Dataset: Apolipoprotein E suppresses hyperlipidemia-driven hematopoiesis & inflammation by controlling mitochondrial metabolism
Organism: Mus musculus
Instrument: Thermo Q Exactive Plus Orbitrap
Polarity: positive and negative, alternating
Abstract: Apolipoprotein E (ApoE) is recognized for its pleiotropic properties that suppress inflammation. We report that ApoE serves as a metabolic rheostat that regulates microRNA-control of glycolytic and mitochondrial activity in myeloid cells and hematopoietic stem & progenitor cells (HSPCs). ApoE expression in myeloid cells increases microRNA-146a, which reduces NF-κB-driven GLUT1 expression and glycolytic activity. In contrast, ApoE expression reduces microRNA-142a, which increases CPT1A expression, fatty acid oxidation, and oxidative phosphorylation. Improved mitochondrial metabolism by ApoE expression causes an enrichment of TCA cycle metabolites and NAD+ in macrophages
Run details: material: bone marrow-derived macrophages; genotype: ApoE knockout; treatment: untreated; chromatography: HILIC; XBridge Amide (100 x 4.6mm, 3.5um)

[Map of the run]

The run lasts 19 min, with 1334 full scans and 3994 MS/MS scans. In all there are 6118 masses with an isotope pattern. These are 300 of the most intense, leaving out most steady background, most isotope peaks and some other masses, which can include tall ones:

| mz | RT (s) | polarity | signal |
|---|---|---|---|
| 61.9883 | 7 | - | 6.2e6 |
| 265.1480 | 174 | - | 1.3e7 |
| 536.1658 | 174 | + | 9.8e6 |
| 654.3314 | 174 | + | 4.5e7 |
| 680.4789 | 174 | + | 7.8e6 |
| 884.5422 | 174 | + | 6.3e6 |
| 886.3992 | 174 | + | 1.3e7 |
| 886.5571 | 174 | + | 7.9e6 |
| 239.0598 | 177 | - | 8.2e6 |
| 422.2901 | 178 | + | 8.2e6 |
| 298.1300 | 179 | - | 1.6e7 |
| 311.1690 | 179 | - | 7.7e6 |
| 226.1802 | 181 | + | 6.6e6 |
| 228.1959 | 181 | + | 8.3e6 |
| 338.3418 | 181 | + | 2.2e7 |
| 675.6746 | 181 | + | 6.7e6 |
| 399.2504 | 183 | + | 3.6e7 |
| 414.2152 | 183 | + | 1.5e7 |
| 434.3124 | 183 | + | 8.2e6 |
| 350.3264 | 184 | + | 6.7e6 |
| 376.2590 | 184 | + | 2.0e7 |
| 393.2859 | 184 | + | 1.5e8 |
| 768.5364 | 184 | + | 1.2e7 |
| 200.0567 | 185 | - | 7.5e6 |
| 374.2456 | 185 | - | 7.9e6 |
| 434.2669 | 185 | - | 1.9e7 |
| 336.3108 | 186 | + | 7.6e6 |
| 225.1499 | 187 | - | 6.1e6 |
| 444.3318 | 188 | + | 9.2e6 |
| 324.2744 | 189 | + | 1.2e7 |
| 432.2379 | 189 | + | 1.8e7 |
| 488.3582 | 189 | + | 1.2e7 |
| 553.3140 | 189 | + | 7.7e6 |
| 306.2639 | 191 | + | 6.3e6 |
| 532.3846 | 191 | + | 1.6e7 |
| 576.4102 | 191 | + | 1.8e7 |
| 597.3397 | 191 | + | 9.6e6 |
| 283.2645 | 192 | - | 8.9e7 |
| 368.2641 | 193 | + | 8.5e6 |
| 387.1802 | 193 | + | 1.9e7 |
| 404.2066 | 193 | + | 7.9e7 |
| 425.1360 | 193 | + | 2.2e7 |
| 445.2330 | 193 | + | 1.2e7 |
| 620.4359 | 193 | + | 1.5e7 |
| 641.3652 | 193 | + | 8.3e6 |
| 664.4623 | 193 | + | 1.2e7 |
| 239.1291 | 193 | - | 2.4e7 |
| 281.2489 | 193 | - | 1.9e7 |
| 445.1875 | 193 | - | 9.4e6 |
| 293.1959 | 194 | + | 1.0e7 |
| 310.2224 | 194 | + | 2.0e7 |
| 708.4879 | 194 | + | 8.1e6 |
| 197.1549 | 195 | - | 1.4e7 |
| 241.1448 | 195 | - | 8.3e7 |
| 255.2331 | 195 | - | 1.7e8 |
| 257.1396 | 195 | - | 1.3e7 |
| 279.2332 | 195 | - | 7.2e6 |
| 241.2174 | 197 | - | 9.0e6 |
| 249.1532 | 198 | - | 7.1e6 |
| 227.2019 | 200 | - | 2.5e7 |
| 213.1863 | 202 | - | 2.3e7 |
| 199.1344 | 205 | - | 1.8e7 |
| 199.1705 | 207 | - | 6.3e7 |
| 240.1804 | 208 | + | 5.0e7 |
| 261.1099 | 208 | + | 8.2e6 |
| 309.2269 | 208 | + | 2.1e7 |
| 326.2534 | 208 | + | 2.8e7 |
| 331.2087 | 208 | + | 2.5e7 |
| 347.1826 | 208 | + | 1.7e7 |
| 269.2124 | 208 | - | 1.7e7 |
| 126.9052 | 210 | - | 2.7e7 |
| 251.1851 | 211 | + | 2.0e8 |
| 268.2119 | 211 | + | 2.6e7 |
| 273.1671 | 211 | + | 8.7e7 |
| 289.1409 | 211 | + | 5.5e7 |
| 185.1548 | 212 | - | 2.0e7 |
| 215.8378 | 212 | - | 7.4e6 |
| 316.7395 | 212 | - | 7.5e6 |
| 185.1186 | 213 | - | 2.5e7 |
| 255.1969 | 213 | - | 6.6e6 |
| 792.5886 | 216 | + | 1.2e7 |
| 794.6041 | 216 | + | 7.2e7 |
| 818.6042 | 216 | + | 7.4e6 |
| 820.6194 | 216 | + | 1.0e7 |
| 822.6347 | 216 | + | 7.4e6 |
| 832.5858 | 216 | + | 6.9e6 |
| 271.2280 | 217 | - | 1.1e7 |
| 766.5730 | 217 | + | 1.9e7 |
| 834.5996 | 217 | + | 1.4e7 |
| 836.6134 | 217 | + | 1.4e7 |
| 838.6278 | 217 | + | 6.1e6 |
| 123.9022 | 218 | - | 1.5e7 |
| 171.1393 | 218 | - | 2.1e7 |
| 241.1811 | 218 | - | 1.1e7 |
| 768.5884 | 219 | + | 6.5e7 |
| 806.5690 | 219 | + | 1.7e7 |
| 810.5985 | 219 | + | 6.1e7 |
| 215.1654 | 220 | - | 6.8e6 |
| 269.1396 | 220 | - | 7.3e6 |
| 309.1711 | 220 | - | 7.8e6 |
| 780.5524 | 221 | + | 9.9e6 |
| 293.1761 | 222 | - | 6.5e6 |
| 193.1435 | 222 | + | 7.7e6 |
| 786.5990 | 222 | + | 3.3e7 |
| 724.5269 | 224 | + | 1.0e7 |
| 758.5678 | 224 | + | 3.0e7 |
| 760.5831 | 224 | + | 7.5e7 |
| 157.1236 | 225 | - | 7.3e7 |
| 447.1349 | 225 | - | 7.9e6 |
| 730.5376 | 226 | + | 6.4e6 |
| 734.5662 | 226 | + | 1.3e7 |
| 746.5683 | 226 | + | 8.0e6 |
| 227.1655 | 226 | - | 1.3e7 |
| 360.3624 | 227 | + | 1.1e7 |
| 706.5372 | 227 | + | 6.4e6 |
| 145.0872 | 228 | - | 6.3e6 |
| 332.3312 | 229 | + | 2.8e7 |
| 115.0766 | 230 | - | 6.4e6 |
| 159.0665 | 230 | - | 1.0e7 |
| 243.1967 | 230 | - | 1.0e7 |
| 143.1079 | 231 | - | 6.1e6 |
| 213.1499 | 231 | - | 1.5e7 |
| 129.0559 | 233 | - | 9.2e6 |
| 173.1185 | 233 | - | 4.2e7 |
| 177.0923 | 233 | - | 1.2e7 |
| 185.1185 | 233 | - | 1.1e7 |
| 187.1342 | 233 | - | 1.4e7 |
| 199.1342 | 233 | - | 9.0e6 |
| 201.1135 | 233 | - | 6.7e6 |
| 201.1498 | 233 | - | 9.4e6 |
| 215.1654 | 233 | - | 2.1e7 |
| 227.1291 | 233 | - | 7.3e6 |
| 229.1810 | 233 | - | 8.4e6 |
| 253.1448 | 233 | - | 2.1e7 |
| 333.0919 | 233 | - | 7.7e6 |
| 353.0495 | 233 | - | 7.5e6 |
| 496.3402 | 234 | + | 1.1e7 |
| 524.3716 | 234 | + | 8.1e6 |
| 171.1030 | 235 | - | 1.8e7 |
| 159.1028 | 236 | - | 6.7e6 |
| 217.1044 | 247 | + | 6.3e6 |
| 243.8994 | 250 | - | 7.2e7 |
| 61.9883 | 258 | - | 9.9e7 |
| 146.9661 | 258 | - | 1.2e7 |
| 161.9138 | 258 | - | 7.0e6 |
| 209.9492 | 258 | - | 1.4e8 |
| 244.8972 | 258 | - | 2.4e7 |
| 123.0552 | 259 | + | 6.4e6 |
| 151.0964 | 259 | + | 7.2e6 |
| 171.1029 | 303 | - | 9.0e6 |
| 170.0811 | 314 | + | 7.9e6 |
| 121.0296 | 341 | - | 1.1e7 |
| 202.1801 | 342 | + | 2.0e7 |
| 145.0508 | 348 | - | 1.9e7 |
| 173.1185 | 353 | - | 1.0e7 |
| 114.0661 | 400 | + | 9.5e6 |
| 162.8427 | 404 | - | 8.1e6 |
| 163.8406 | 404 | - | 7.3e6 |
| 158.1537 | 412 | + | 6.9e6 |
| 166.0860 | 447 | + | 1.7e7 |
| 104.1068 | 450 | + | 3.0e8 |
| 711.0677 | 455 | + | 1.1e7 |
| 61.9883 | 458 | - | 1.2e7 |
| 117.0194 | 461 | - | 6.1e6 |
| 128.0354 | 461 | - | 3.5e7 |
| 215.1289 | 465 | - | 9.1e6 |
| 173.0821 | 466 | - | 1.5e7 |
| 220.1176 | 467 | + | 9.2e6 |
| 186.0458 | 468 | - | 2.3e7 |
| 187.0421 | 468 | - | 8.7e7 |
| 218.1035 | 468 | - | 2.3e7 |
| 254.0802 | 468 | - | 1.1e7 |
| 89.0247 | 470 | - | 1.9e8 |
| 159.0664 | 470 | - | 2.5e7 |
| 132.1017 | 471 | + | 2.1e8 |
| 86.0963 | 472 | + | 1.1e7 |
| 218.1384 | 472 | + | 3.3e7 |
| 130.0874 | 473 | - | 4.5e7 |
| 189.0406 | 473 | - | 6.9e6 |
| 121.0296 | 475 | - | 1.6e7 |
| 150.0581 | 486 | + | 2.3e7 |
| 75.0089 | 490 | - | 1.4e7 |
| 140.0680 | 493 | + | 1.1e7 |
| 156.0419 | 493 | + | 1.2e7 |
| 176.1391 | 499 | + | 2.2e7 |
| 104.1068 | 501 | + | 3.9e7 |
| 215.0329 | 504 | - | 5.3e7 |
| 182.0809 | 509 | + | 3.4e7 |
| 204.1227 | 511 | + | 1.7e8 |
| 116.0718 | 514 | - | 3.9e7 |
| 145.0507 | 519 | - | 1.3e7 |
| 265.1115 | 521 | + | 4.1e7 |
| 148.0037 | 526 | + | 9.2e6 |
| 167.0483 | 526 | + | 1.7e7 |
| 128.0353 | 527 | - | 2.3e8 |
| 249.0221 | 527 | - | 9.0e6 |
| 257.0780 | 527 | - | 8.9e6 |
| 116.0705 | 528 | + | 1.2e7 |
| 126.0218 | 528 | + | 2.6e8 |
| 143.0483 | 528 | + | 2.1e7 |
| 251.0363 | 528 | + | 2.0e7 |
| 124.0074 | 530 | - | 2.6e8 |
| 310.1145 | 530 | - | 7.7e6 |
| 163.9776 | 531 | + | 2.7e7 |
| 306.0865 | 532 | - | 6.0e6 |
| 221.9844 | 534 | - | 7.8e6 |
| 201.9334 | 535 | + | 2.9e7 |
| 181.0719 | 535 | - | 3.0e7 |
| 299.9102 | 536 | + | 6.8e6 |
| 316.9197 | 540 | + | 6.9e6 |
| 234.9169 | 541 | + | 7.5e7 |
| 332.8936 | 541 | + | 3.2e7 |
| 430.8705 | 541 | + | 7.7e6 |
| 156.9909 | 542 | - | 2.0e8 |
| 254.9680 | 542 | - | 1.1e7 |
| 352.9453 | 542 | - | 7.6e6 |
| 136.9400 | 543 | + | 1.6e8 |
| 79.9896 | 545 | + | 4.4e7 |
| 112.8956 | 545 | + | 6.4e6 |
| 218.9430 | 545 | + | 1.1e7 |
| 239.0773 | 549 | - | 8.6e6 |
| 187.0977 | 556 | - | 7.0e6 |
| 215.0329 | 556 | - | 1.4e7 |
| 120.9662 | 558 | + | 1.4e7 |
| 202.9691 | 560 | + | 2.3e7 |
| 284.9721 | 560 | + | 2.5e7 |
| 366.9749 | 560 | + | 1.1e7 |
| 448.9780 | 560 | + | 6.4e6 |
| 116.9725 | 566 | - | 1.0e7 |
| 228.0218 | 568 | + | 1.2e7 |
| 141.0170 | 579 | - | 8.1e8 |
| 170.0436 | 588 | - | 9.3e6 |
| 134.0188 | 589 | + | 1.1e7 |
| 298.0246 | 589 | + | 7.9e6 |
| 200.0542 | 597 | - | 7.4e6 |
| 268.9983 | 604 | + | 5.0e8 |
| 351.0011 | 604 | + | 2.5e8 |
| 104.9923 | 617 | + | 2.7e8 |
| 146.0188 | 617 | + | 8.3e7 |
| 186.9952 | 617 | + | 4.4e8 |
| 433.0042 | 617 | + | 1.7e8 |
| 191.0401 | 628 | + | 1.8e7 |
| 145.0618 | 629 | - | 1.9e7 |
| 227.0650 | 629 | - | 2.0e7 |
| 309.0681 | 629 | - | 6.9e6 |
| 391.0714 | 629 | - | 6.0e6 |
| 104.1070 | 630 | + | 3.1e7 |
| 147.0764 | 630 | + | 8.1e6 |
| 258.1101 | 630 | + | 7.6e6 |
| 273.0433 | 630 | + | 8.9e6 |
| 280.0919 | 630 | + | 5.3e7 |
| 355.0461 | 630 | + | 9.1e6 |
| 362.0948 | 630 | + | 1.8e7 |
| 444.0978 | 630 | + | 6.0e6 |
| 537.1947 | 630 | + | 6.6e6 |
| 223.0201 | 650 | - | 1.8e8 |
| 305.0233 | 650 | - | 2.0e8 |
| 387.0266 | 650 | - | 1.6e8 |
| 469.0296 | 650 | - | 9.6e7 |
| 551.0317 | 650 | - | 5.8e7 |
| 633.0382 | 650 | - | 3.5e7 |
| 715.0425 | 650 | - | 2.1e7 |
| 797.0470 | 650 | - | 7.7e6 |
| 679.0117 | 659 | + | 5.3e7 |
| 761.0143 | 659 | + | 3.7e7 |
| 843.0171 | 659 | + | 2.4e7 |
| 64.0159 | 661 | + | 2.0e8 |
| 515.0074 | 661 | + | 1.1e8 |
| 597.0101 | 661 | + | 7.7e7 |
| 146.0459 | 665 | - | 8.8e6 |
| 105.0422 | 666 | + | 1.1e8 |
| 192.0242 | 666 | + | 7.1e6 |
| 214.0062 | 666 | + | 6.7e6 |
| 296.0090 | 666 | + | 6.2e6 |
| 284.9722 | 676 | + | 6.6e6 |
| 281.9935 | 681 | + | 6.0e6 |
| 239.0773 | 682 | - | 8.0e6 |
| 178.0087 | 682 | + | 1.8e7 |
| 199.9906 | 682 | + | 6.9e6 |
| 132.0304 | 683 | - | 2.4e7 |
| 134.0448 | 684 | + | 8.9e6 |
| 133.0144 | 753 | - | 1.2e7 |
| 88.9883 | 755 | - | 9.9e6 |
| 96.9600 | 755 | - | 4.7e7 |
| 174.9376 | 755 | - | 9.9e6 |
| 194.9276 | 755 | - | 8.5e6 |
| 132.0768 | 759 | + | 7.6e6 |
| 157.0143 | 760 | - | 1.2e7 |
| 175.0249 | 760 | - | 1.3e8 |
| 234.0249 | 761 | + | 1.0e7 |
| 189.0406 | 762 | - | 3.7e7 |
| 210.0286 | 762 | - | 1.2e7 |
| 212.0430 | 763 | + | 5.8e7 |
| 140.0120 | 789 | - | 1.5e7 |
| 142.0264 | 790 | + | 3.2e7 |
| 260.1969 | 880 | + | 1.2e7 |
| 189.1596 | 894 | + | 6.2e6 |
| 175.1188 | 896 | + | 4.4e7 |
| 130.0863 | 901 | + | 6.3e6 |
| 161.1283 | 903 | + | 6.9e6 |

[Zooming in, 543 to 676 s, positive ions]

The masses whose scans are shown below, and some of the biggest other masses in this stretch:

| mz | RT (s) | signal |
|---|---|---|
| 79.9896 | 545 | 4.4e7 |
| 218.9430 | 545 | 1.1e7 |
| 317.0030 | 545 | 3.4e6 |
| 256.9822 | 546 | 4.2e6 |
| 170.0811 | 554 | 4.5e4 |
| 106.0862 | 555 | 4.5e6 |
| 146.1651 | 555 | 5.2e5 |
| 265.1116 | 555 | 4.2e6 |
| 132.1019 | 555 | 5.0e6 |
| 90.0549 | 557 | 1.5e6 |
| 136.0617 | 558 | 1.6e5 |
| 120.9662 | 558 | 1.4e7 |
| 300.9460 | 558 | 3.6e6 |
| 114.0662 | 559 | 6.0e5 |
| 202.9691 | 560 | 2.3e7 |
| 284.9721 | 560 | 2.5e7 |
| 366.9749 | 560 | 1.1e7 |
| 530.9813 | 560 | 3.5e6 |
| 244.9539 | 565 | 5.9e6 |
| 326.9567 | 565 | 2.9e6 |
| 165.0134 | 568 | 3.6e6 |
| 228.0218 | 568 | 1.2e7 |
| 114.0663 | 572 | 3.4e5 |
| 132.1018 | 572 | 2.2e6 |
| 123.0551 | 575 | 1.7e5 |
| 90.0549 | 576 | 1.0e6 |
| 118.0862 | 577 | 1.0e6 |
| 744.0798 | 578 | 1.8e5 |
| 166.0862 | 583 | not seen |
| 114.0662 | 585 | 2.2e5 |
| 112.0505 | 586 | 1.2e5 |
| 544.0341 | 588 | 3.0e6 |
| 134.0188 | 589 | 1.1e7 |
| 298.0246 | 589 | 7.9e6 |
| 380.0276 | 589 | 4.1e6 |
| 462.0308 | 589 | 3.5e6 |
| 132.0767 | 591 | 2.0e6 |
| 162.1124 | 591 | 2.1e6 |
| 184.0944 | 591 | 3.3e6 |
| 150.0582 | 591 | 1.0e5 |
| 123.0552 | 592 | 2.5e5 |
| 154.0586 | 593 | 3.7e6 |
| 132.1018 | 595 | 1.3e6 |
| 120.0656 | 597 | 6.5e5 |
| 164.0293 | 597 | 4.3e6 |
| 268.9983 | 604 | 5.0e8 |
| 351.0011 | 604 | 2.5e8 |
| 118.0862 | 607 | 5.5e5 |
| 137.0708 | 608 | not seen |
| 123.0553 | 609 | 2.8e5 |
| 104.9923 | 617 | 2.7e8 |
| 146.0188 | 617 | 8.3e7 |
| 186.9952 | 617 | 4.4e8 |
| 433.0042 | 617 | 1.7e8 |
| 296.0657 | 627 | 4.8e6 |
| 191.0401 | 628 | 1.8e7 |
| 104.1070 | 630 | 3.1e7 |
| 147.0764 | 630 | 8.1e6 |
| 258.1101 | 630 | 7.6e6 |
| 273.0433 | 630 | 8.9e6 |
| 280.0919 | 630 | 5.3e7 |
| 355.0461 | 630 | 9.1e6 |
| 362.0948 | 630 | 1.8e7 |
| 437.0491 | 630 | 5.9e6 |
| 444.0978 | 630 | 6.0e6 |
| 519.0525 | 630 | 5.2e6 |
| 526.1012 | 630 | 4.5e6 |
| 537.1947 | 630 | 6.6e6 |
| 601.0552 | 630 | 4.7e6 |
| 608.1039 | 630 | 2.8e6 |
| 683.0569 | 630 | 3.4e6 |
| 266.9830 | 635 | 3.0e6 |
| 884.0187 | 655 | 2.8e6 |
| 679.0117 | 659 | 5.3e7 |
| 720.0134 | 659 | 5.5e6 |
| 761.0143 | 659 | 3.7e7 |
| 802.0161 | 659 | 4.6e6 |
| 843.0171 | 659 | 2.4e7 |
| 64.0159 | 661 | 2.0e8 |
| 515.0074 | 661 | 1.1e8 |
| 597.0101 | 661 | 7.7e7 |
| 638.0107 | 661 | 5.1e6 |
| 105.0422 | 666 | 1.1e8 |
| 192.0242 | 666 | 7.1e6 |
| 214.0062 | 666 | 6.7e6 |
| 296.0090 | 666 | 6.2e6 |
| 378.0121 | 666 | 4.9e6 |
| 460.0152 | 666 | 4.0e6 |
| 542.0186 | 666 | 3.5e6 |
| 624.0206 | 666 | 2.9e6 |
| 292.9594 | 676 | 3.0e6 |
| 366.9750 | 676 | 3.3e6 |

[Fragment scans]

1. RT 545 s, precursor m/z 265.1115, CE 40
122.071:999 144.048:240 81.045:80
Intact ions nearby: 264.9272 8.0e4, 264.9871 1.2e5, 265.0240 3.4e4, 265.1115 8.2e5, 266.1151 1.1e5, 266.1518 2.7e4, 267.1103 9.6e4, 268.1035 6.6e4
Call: The ion is C12H17N4OS+. (p = 1.00). Class: Diazines.
Peak formulas, by exact mass: m/z 144.048 C6H10NOS+; m/z 122.071 C6H8N3+; m/z 81.045 C4H5N2+

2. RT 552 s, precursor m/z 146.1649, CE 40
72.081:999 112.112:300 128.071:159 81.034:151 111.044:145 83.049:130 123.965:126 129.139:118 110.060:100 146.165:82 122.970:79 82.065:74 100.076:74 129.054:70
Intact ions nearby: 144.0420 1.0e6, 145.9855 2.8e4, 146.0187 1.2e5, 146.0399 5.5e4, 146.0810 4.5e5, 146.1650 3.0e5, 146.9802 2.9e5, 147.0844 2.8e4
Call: Best ion formula, uncertain: C7H20N3+. This scan alone may not settle the call. (p = 0.77) The spectrum may be mixed.
Ranked candidates for C7H19N3 [M+H]+: N'-[2-(ethylamino)ethyl]propane-1,3-diamine, CCNCCNCCCN (in silico), p=0.07; spermidine, NCCCCNCCCN, p=0.05; not listed, p=0.88
Peak formulas, by exact mass: m/z 146.165 C7H20N3+ precursor; m/z 129.139 C7H17N2+ (loss of NH3); m/z 72.081 C4H10N+ (loss of C3H10N2)

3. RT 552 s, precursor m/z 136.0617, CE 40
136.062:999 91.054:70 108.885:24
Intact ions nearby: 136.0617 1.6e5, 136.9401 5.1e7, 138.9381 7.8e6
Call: Best ion formula, uncertain: C5H6N5+. This scan alone may not settle the call.

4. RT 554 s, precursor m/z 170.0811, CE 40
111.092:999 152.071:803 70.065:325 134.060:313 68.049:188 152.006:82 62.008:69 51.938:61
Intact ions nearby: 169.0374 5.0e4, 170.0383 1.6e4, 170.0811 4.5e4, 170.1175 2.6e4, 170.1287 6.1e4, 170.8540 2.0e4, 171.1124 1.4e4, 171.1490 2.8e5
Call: The ion is C8H12NO3+. (p = 1.00) Class: Pyridines and derivatives. The spectrum may be mixed.
Peak formulas, by exact mass: m/z 152.071 C8H10NO2+ (loss of H2O); m/z 134.060 C8H8NO+ (loss of 2 H2O); m/z 70.065 C4H8N+; m/z 68.049 C4H6N+

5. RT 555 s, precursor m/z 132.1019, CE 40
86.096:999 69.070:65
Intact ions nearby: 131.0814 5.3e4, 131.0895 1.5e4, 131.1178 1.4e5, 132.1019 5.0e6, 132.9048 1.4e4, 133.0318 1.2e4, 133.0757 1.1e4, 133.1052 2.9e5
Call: Tentatively Isoleucine, CCC(C)C(N)C(=O)O or a related isomer (C6H13NO2, [M+H]+). (p = 0.53).
Ranked candidates for C6H13NO2 [M+H]+: Isoleucine, CCC(C)C(N)C(=O)O, p=0.32; Leucine, CC(C)CC(N)C(=O)O, p=0.09; Norleucine, CCCCC(N)C(=O)O, p=0.03; not listed, p=0.56
Peak formulas, by exact mass: m/z 86.096 C5H12N+ (loss of CH2O2); m/z 69.070 C5H9+ (loss of CH5NO2)

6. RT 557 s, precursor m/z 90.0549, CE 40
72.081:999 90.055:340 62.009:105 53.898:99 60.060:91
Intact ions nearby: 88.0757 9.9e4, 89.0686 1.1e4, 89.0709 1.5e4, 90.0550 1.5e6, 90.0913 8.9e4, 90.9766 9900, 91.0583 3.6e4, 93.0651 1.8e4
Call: Best ion formula, uncertain: C3H8NO2+. Much of the strong signal is not assigned to this ion.

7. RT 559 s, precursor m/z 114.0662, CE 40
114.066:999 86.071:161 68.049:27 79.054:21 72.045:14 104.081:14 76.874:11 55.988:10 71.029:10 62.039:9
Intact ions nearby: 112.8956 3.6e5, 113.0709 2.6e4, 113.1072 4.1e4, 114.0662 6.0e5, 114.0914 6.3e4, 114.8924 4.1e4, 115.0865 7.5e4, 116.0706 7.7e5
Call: [M+H]+ of C4H7N3O; best candidate, uncertain: Creatinine, CN1CC(=O)NC1=N. (p = 0.62).
Ranked candidates: Creatinine, CN1CC(=O)NC1=N as [M+H]+, p=0.62; Creatine, CN(CC(=O)O)C(=N)N as [M+H-H2O]+, p=0.03; not listed, p=0.35
Peak formulas, by exact mass: m/z 114.066 C4H8N3O+ precursor; m/z 86.071 C3H8N3+ (loss of CO); m/z 72.045 C3H6NO+ (loss of CH2N2)

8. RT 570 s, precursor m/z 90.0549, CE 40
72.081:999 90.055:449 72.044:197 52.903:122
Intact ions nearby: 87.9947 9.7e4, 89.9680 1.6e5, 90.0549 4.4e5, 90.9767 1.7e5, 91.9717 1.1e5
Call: Ion C3H8NO2+, likely [M+H]+ of C3H7NO2; structure open.

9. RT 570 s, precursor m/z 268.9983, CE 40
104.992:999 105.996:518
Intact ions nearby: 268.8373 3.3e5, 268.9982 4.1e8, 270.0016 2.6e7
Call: Likely salt cluster ion: C6H9O6Na4+. This scan alone may not settle the call. (p = 0.95)

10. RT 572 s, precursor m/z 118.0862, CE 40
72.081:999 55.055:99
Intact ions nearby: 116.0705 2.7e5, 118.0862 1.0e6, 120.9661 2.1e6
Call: The ion is C5H12NO2+. (p = 1.00). Class: Carboxylic acids and derivatives.
Peak formulas, by exact mass: m/z 72.081 C4H10N+ (loss of CH2O2); m/z 55.055 C4H7+ (loss of CH5NO2)

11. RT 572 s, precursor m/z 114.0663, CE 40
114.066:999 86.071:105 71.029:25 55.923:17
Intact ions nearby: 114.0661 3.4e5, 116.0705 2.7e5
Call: Ion C4H8N3O+, likely [M+H]+ of C4H7N3O; structure open. (p = 0.84).
Ranked candidates for C4H7N3O [M+H]+: Creatinine, CN1CC(=O)NC1=N, p=0.30; not listed, p=0.70
Peak formulas, by exact mass: m/z 114.066 C4H8N3O+ precursor; m/z 86.071 C3H8N3+ (loss of CO)

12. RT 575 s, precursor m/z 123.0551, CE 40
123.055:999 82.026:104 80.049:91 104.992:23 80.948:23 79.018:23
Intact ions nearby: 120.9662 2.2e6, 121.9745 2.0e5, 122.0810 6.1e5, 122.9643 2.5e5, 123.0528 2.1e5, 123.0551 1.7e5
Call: The ion is C6H7N2O+. The spectrum may be mixed.

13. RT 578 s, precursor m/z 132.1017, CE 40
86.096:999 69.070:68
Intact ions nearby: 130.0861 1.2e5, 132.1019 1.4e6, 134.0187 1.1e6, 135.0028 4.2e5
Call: Tentatively Leucine, CC(C)CC(N)C(=O)O or a related isomer (C6H13NO2, [M+H]+). (p = 0.55). Class: Carboxylic acids and derivatives.
Ranked candidates for C6H13NO2 [M+H]+: Leucine, CC(C)CC(N)C(=O)O, p=0.27; Isoleucine, CCC(C)C(N)C(=O)O, p=0.10; not listed, p=0.63
Peak formulas, by exact mass: m/z 86.096 C5H12N+ (loss of CH2O2); m/z 69.070 C5H9+ (loss of CH5NO2)

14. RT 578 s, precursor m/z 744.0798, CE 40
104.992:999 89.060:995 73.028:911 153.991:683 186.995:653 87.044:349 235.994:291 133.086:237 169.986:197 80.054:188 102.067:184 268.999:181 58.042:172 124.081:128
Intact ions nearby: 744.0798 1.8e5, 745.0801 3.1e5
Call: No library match. No formula scored well. Small ions: 133.086 C6H13O3+, 89.060 C4H9O2+, 87.044 C4H7O2+, 73.028 C3H5O2+.

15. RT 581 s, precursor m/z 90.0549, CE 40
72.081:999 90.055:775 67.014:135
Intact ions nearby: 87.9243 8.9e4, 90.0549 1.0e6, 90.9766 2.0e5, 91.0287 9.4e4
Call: The ion is C3H8NO2+. This scan alone may not settle the call.

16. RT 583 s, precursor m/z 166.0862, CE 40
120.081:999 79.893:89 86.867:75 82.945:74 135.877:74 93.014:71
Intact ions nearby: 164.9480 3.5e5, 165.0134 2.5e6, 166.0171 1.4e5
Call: Ion C9H12NO2+, likely [M+H]+ of C9H11NO2; structure open. (p = 0.99).
Ranked candidates for C9H11NO2 [M+H]+: Phenylalanine, NC(Cc1ccccc1)C(=O)O, p=0.28; not listed, p=0.72
Peak formulas, by exact mass: m/z 120.081 C8H10N+ (loss of CH2O2)

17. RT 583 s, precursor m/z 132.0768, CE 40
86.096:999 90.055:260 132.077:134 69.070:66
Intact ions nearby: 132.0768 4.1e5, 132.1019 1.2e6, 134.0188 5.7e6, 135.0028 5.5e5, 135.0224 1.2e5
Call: The ion is C4H10N3O2+. Much of the strong signal is not assigned to this ion. The spectrum may be mixed.

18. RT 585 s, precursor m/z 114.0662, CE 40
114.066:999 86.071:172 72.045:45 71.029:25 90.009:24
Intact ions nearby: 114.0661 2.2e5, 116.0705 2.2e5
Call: Ion C4H8N3O+, likely [M+H]+ of C4H7N3O; structure open. (p = 0.89).
Ranked candidates for C4H7N3O [M+H]+: Creatinine, Cn1cc(O)nc1N, p=0.35; not listed, p=0.65
Peak formulas, by exact mass: m/z 114.066 C4H8N3O+ precursor; m/z 86.071 C3H8N3+ (loss of CO); m/z 72.045 C3H6NO+ (loss of CH2N2)

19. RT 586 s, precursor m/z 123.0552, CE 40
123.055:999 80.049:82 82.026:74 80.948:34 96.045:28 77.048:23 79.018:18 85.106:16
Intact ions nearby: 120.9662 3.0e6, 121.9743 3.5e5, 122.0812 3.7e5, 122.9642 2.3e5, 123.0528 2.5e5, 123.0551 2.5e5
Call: The ion is C6H7N2O+. The spectrum may be mixed.

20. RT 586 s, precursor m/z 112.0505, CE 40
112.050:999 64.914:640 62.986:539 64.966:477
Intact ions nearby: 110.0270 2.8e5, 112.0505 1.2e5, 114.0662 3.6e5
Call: Best ion formula, uncertain: C4H6N3O+.

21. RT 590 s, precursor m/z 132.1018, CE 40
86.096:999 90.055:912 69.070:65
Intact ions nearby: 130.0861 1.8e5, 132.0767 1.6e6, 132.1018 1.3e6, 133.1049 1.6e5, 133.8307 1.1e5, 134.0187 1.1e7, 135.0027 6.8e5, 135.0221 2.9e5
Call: Ion C6H14NO2+, likely [M+H]+ of C6H13NO2; structure open. (p = 0.97). Class: Carboxylic acids and derivatives.
Ranked candidates for C6H13NO2 [M+H]+: Leucine, CC(C)CC(N)C(=O)O, p=0.28; Isoleucine, CCC(C)C(N)C(=O)O, p=0.06; not listed, p=0.66
Peak formulas, by exact mass: m/z 90.055 C3H8NO2+ (loss of C3H6); m/z 86.096 C5H12N+ (loss of CH2O2); m/z 69.070 C5H9+ (loss of CH5NO2)

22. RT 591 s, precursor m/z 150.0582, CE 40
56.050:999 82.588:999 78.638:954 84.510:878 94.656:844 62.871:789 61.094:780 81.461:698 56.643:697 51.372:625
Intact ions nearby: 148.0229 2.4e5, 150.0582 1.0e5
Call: The ion is C5H12NO2S+. This scan alone may not settle the call. Much of the strong signal is not assigned to this ion.

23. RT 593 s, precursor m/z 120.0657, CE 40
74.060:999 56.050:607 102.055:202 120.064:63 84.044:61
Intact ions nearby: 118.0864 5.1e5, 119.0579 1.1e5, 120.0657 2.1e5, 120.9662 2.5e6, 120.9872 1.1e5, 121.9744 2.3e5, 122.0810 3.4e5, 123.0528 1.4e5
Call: Ion C4H10NO3+, likely [M+H]+ of C4H9NO3; structure open. (p = 1.00). Class: Carboxylic acids and derivatives.
Peak formulas, by exact mass: m/z 120.064 C4H10NO3+ precursor; m/z 102.055 C4H8NO2+ (loss of H2O); m/z 84.044 C4H6NO+ (loss of 2 H2O); m/z 74.060 C3H8NO+ (loss of CH2O2); m/z 56.050 C3H6N+ (loss of CH2O2 + H2O)

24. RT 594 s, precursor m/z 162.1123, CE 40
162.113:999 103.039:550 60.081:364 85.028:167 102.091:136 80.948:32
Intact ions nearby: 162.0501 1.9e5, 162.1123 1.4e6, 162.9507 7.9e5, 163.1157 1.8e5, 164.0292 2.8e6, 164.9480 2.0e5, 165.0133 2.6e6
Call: The ion is C7H16NO3+. (p = 1.00).
Peak formulas, by exact mass: m/z 162.113 C7H16NO3+ precursor; m/z 103.039 C4H7O3+ (loss of C3H9N); m/z 102.091 C5H12NO+ (loss of C2H4O2); m/z 85.028 C4H5O2+; m/z 60.081 C3H10N+

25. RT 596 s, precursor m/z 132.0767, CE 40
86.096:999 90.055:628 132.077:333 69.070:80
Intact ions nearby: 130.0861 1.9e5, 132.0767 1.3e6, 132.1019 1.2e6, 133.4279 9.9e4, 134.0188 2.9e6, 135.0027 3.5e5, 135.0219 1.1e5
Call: The ion is C4H10N3O2+. Much of the strong signal is not assigned to this ion.

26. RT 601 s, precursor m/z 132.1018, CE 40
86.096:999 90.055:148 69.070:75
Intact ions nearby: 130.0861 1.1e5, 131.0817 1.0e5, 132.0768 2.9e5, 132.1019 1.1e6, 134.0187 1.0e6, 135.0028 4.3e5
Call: Ion C6H14NO2+, likely [M+H]+ of C6H13NO2; structure open. (p = 0.97). Class: Carboxylic acids and derivatives.
Ranked candidates for C6H13NO2 [M+H]+: Leucine, CC(C)CC(N)C(=O)O, p=0.27; Isoleucine, CCC(C)C(N)C(=O)O, p=0.06; not listed, p=0.67
Peak formulas, by exact mass: m/z 90.055 C3H8NO2+ (loss of C3H6); m/z 86.096 C5H12N+ (loss of CH2O2); m/z 69.070 C5H9+ (loss of CH5NO2)

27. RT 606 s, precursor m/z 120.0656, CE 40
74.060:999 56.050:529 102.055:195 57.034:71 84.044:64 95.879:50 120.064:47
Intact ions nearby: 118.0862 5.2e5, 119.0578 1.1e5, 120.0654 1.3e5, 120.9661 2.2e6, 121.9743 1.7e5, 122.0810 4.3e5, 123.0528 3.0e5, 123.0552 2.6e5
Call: Ion C4H10NO3+, likely [M+H]+ of C4H9NO3; structure open. (p = 1.00). Class: Carboxylic acids and derivatives.
Peak formulas, by exact mass: m/z 102.055 C4H8NO2+ (loss of H2O); m/z 84.044 C4H6NO+ (loss of 2 H2O); m/z 74.060 C3H8NO+ (loss of CH2O2); m/z 57.034 C3H5O+ (loss of CH5NO2); m/z 56.050 C3H6N+ (loss of CH2O2 + H2O)

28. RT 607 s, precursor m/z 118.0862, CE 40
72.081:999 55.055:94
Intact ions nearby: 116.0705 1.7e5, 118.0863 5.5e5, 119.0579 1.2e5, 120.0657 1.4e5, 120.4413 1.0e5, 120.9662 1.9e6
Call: The ion is C5H12NO2+. (p = 1.00).
Peak formulas, by exact mass: m/z 72.081 C4H10N+ (loss of CH2O2); m/z 55.055 C4H7+ (loss of CH5NO2)

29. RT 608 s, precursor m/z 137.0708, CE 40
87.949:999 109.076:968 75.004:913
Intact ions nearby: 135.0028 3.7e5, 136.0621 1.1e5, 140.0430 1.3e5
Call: Best ion formula, uncertain: C7H9N2O+.

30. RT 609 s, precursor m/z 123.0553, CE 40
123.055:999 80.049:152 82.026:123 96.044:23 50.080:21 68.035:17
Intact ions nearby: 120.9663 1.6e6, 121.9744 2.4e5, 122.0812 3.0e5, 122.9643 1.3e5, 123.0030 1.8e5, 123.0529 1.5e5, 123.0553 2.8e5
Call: The ion is C6H7N2O+. (p = 1.00). Class: Pyridines and derivatives.
Peak formulas, by exact mass: m/z 123.055 C6H7N2O+ precursor; m/z 96.044 C5H6NO+ (loss of HCN); m/z 80.049 C5H6N+ (loss of HNCO)

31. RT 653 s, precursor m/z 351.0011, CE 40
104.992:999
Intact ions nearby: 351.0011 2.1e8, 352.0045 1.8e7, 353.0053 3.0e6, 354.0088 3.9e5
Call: Likely salt cluster ion: C8H12O8Na5+. (p = 0.91)

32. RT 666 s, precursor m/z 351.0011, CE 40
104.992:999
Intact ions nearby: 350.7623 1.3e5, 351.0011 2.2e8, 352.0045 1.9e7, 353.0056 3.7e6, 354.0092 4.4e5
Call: Likely salt cluster ion: C8H12O8Na5+. (p = 0.93)

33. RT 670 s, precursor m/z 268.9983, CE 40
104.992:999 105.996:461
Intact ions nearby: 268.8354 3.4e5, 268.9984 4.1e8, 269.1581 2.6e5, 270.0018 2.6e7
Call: Likely salt cluster ion: C6H9O6Na4+. This scan alone may not settle the call. (p = 0.95)

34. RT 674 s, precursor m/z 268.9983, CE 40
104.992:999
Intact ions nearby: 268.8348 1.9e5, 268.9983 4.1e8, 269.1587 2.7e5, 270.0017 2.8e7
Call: Likely salt cluster ion: C6H9O6Na4+. This scan alone may not settle the call. (p = 0.95)

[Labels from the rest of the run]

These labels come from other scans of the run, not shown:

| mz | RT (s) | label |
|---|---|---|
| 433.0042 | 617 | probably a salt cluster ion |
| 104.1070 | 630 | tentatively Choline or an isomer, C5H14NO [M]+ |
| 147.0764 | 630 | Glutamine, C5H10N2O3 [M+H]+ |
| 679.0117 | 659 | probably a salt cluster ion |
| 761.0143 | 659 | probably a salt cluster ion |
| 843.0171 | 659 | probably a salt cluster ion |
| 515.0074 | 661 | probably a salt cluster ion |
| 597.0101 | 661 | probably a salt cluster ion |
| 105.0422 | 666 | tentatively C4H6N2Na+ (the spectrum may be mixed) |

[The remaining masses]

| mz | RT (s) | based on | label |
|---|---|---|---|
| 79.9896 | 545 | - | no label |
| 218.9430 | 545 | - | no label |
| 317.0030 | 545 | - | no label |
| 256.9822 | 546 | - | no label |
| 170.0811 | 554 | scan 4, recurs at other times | C8H12NO3+ (the spectrum may be mixed) (perhaps background, or a peak's tail) |
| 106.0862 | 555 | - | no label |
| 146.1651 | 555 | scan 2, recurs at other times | tentatively C7H20N3+ (the spectrum may be mixed) (perhaps background, or a peak's tail) |
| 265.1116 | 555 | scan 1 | C12H17N4OS+ |
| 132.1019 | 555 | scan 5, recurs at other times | tentatively Isoleucine or an isomer, C6H13NO2 [M+H]+ (perhaps background, or a peak's tail) |
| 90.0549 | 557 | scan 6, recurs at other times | tentatively C3H8NO2+ (the spectrum may be mixed) (perhaps background, or a peak's tail) |
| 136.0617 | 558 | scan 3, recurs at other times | tentatively C5H6N5+ (perhaps background, or a peak's tail) |
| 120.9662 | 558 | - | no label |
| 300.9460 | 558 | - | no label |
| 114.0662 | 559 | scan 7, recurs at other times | tentatively Creatinine, C4H7N3O [M+H]+ (perhaps background, or a peak's tail) |
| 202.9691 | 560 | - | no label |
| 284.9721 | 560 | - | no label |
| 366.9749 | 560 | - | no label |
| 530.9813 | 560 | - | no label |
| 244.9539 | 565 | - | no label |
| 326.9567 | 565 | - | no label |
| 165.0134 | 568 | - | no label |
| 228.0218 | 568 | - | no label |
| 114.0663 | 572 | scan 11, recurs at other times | probably C4H7N3O [M+H]+ (perhaps background, or a peak's tail) |
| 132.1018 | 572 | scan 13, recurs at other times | tentatively Leucine or an isomer, C6H13NO2 [M+H]+ (perhaps background, or a peak's tail) |
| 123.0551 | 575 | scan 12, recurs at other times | probably C6H7N2O+ (the spectrum may be mixed) (perhaps background, or a peak's tail) |
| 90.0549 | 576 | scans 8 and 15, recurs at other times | probably C3H7NO2 [M+H]+ (perhaps background, or a peak's tail) |
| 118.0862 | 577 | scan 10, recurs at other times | C5H12NO2+ (perhaps background, or a peak's tail) |
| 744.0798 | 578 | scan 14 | no label |
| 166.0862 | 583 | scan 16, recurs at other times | probably C9H11NO2 [M+H]+ (not in the survey scan, so doubtful) (perhaps background, or a peak's tail) |
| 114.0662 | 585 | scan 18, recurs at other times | probably C4H7N3O [M+H]+ (perhaps background, or a peak's tail) |
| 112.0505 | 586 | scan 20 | tentatively C4H6N3O+ |
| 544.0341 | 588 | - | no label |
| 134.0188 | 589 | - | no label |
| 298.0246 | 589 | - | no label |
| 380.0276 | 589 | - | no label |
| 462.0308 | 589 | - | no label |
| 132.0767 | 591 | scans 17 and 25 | probably C4H10N3O2+ (the spectrum may be mixed) |
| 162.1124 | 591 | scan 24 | C7H16NO3+ |
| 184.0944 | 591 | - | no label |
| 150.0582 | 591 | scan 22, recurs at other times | probably C5H12NO2S+ (the spectrum may be mixed) (perhaps background, or a peak's tail) |
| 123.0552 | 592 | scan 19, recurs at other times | probably C6H7N2O+ (the spectrum may be mixed) (perhaps background, or a peak's tail) |
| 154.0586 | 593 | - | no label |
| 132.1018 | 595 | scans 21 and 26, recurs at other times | probably C6H13NO2 [M+H]+ (perhaps background, or a peak's tail) |
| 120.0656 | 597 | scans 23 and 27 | probably C4H9NO3 [M+H]+ |
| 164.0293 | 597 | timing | probably [M+2Na-H]+ of the molecule that gives 120.0656 (C4H9NO3) |
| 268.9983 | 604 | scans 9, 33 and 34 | probably a salt cluster ion |
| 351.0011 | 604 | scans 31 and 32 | probably a salt cluster ion |
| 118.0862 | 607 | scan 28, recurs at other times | C5H12NO2+ (perhaps background, or a peak's tail) |
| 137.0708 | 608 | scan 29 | tentatively C7H9N2O+ (not in the survey scan, so doubtful) |
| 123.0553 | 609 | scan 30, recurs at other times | C6H7N2O+ (perhaps background, or a peak's tail) |
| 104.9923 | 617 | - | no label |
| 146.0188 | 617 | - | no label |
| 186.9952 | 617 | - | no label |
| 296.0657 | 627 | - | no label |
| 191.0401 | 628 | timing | probably [M+2Na-H]+ of the molecule that gives 147.0764 (Glutamine) |
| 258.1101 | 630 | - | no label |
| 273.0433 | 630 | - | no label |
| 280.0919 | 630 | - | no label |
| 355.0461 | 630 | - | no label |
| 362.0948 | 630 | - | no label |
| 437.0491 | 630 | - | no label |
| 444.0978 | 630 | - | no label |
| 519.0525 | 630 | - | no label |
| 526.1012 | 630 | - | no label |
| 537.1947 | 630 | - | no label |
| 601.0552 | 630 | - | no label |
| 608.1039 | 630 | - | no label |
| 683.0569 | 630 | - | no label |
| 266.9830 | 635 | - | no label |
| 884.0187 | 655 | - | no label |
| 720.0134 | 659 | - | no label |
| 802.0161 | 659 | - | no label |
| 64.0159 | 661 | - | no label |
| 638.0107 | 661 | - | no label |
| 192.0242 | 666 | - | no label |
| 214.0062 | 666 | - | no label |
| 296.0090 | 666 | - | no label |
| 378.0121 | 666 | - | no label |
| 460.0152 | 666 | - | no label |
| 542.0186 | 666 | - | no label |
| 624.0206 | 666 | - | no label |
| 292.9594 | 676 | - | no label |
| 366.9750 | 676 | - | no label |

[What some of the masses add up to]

- At 597 s, 2 masses probably come from one molecule, C4H9NO3: 120.0656 [M+H]+ and 164.0293 [M+2Na-H]+.
- At 630 s, 2 masses probably come from one molecule, Glutamine (C5H10N2O3): 147.0764 [M+H]+ and 191.0401 [M+2Na-H]+.